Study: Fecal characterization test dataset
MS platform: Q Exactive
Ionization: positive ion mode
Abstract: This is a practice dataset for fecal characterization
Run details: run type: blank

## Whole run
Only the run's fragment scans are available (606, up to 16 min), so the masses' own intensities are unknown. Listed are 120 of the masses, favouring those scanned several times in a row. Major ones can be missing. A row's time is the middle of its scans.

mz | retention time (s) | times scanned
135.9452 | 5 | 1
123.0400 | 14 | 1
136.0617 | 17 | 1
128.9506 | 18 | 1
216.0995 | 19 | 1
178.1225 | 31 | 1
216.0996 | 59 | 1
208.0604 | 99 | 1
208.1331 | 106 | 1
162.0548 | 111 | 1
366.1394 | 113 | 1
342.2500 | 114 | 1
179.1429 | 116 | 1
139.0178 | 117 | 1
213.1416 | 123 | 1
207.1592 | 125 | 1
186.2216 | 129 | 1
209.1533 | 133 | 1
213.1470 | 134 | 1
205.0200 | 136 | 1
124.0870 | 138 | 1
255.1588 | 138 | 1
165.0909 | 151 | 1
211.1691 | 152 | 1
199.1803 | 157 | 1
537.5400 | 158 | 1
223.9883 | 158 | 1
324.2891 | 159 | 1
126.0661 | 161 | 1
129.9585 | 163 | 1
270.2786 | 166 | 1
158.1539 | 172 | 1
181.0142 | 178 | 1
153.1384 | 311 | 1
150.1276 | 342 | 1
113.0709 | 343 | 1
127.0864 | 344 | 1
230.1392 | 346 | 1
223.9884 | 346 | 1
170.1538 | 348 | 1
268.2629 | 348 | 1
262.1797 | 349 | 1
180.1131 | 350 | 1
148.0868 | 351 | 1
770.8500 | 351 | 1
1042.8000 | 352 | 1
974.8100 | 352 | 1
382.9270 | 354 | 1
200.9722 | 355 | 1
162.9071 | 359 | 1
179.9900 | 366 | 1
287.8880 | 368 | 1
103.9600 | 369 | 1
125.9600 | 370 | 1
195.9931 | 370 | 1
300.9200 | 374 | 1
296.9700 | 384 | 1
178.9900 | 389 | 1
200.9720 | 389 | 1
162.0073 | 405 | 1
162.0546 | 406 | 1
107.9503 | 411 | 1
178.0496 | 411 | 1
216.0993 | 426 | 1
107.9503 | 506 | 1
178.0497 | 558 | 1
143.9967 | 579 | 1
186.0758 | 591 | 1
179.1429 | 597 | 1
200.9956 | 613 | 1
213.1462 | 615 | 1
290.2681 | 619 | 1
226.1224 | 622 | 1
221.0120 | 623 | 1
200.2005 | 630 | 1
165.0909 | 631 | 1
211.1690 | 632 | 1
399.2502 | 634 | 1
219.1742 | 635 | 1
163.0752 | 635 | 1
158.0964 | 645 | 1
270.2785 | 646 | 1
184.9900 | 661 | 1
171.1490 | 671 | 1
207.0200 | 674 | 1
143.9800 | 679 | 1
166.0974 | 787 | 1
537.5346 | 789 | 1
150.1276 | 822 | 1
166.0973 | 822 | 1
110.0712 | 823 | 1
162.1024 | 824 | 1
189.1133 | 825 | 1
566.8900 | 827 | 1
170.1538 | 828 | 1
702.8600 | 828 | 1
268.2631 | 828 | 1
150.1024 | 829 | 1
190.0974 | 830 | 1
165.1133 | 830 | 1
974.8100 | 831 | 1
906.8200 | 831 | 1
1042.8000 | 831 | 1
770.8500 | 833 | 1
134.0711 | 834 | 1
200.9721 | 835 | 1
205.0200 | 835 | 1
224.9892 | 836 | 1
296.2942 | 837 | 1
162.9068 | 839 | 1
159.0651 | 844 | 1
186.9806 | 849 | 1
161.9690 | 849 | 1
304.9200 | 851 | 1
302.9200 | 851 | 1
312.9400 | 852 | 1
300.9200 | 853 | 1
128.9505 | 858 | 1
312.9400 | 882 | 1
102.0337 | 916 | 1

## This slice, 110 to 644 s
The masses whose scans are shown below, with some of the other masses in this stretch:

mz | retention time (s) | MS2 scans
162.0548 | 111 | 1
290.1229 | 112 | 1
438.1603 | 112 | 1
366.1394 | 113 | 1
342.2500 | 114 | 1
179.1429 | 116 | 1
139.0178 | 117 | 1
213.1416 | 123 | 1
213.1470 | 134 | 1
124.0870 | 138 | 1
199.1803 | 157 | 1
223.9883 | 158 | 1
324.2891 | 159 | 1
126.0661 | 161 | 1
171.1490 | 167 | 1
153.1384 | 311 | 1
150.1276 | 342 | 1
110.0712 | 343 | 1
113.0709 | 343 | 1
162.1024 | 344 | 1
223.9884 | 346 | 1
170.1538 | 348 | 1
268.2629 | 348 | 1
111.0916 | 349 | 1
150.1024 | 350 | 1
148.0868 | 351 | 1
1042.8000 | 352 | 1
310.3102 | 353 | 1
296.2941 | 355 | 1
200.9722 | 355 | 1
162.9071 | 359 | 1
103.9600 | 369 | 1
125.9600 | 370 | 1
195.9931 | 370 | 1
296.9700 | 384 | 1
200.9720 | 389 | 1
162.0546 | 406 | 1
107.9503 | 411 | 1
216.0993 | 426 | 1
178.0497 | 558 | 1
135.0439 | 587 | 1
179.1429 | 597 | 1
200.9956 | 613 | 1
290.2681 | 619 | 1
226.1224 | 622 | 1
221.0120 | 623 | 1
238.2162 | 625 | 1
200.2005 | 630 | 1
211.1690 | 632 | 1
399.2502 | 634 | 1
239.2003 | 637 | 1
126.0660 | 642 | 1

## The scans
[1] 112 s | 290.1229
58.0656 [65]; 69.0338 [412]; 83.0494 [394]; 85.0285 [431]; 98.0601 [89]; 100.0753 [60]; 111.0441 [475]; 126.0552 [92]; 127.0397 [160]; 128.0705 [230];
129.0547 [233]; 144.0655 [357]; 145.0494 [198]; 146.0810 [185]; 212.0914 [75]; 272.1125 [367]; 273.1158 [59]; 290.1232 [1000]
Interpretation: Fragments: 272.1125 C12H18NO6+, 144.0655 C6H10NO3+, 111.0441 C6H7O2+, 85.0285 C4H5O2+, 83.0494 C5H7O+, 69.0338 C4H5O+. Ion formula C12H20NO7+; adduct and structure open.

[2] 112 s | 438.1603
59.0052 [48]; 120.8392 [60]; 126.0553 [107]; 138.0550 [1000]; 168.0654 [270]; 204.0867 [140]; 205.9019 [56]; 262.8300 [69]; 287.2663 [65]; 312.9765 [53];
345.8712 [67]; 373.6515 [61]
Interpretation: Fragment formulas: 204.0867 C8H14NO5+, 168.0654 C8H10NO3+, 138.0550 C7H8NO2+. Ion formula C17H28NO12+; adduct and structure open. Likely class: Organooxygen compounds.

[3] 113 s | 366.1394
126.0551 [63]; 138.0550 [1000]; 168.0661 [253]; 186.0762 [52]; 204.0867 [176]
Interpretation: Fragment formulas: 204.0867 C8H14NO5+, 186.0762 C8H12NO4+, 168.0661 C8H10NO3+, 138.0550 C7H8NO2+, 126.0551 C6H8NO2+. Level 2: Gal.beta.1-4GlcNAc | C14H25NO11 | [M+H-H2O]+ | CC(=O)NC1C(O)OC(CO)C(OC2OC(CO)C(O)C(O)C2O)C1O A positional isomer or stereoisomer could give the same spectrum. Belongs to Organooxygen compounds.

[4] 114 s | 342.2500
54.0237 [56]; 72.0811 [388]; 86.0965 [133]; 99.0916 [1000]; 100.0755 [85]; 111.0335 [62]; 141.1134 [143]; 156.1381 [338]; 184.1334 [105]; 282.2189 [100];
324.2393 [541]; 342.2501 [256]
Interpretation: Fragment formulas: 324.2393 C16H30N5O2+, 99.0916 C5H11N2+. Ion C16H32N5O3+, likely [M+H]+ of C16H31N5O3; structure open. Likely class: Carboxylic acids and derivatives.
Chance of each structure for C16H31N5O3 [M+H]+: 0.08 CCCC(=O)NC(CC(C)C)C(=O)NC(C=O)CCCN=C(N)N; 0.04 CC(C)CC(=O)NC(C(=O)NC(C=O)CCCNC(=N)N)C(C)C (in silico); 0.88 none of these

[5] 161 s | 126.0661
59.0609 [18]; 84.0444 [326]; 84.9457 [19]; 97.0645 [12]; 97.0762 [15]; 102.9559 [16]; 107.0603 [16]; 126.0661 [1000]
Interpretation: Ion C5H8N3O+, likely [M+H]+ of C5H7N3O; structure open. Likely class: Diazines.
Chance of each structure for C5H7N3O [M+H]+: 0.39 2-amino-4-hydroxy-6-methylpyrimidine, Cc1cc(O)nc(N)n1; 0.61 none of these

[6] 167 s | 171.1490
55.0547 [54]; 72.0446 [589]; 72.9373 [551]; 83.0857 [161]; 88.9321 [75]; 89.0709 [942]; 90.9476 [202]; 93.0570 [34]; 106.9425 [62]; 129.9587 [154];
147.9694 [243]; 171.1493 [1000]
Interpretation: Fragments: 89.0709 C3H9N2O+, 83.0857 C6H11+, 72.0446 C3H6NO+, 55.0547 C4H7+. Ion C9H19N2O+, likely [M+H]+ of C9H18N2O; structure open.
Chance of each structure for C9H18N2O [M+H]+: 0.34 3-Cyclohexyl-1,1-dimethylurea, CN(C)C(=O)NC1CCCCC1; 0.66 none of these

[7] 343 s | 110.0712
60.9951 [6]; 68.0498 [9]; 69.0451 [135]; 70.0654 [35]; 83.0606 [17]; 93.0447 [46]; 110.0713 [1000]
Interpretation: Peaks explained: 93.0447 C5H5N2+, 69.0451 C3H5N2+. Ion formula C5H8N3+; adduct and structure open.

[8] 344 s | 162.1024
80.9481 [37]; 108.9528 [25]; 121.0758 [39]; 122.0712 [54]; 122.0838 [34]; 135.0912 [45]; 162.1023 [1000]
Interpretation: Assigned ions: 135.0912 C8H11N2+, 122.0712 C6H8N3+, 121.0758 C7H9N2+. Ion formula C9H12N3+; adduct and structure open.

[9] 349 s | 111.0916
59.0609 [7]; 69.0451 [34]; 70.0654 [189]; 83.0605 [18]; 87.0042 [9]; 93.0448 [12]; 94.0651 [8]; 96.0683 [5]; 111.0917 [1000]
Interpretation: Fragments: 94.0651 C6H8N+, 83.0605 C4H7N2+, 70.0654 C4H8N+, 69.0451 C3H5N2+. Ion formula C6H11N2+; adduct and structure open.

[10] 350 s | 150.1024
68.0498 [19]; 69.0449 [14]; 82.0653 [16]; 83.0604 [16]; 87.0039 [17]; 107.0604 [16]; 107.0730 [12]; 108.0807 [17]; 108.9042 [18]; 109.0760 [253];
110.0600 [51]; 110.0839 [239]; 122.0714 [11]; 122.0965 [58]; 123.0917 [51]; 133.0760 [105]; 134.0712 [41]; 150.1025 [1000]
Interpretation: Fragment formulas: 133.0760 C8H9N2+, 123.0917 C7H11N2+, 109.0760 C6H9N2+. Ion formula C8H12N3+; adduct and structure open.

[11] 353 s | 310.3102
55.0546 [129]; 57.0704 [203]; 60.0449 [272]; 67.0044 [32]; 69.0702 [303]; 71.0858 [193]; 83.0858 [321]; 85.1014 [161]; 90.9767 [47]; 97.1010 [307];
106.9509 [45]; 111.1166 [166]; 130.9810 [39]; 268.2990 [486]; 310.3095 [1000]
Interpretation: Assigned ions: 268.2990 C18H38N+, 83.0858 C6H11+. Ion formula C20H40NO+; adduct and structure open.

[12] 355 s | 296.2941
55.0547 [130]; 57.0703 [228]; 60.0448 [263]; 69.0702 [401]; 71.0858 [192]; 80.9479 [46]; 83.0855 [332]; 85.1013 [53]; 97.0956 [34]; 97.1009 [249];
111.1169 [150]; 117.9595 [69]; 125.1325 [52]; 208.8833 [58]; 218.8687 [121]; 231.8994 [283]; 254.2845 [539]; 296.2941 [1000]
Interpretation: Fragment formulas: 254.2845 C17H36N+, 69.0702 C5H9+. C19H38NO+ fits the precursor's mass; [M+H]+ of C19H37NO. Structure not assigned.

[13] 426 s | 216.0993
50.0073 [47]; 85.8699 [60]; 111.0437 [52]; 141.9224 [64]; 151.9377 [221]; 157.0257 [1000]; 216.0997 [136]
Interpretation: Assigned ions: 157.0257 C8H6NaO2+, 111.0437 C6H7O2+. Ion C11H15NNaO2+, likely [M+Na]+ of C11H15NO2; structure open.

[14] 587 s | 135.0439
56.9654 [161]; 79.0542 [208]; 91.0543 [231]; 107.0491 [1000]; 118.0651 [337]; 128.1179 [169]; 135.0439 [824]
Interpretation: Fragments: 107.0491 C7H7O+, 91.0543 C7H7+, 79.0542 C6H7+. Ion formula C8H7O2+; adduct and structure open.

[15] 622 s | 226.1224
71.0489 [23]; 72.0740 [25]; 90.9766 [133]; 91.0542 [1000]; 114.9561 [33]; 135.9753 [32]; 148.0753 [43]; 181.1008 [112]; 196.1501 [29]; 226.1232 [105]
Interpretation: Fragments: 181.1008 C14H13+, 91.0542 C7H7+. Ion formula C15H16NO+; adduct and structure open.

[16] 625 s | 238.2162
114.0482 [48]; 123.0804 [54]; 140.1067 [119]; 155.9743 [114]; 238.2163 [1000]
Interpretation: Peaks explained: 140.1067 C8H14NO+, 123.0804 C8H11O+. Ion formula C15H28NO+; adduct and structure open.

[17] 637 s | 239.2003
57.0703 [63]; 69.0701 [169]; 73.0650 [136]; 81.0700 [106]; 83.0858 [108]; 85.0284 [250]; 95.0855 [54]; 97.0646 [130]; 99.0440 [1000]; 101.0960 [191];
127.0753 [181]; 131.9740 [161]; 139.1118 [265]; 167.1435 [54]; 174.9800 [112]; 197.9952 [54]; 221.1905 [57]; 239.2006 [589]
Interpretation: Fragments: 139.1118 C9H15O+, 99.0440 C5H7O2+, 85.0284 C4H5O2+. Ion formula C15H27O2+; adduct and structure open.

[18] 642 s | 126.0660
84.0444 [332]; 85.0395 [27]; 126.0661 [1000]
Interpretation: Fragments: 85.0395 C3H5N2O+, 84.0444 C4H6NO+. Ion C5H8N3O+, likely [M+H]+ of C5H7N3O; structure open.
Chance of each structure for C5H7N3O [M+H]+: 0.11 2-amino-4-hydroxy-6-methylpyrimidine, Cc1cc(O)nc(N)n1; 0.89 none of these

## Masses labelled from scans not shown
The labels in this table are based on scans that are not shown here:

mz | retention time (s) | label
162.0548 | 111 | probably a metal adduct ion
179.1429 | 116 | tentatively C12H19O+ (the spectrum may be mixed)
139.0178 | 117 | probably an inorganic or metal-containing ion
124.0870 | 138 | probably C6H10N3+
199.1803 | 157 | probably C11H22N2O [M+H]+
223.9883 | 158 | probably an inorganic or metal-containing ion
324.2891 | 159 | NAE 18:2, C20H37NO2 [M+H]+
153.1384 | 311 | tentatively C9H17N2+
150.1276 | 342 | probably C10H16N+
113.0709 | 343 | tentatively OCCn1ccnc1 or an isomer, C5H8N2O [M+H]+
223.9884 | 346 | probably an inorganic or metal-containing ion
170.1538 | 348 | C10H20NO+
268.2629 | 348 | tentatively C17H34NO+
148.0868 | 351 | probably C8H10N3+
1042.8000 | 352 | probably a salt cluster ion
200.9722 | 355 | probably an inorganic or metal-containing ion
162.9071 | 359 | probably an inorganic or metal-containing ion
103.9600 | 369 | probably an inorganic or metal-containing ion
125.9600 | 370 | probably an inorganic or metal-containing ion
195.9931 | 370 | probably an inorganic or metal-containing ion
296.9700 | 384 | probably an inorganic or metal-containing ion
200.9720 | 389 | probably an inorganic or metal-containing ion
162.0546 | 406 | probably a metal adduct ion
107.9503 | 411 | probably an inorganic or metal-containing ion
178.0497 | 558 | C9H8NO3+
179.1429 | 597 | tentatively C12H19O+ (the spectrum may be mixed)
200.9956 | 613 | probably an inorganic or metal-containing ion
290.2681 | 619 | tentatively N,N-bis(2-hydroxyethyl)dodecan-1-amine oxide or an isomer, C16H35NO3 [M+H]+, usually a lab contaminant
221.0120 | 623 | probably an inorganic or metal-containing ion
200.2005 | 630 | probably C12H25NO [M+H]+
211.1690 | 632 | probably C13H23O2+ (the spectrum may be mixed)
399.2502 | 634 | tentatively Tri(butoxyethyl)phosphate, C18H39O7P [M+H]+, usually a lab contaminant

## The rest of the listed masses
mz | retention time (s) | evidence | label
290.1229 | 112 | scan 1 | C12H20NO7+
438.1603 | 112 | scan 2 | C17H28NO12+
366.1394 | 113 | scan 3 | putatively Gal.beta.1-4GlcNAc or an isomer, C14H25NO11 [M+H-H2O]+
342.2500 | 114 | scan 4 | probably C16H31N5O3 [M+H]+
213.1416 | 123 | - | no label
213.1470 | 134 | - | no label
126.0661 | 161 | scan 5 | probably C5H7N3O [M+H]+
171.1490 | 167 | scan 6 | probably C9H18N2O [M+H]+
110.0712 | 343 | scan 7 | C5H8N3+
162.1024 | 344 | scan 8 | C9H12N3+
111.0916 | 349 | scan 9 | C6H11N2+
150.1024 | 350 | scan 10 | C8H12N3+
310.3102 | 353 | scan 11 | C20H40NO+
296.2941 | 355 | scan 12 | probably C19H37NO [M+H]+
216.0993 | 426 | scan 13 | probably C11H15NO2 [M+Na]+
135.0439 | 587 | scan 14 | C8H7O2+
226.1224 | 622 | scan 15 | C15H16NO+
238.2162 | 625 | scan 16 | C15H28NO+
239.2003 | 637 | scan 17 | C15H27O2+
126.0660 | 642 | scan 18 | probably C5H7N3O [M+H]+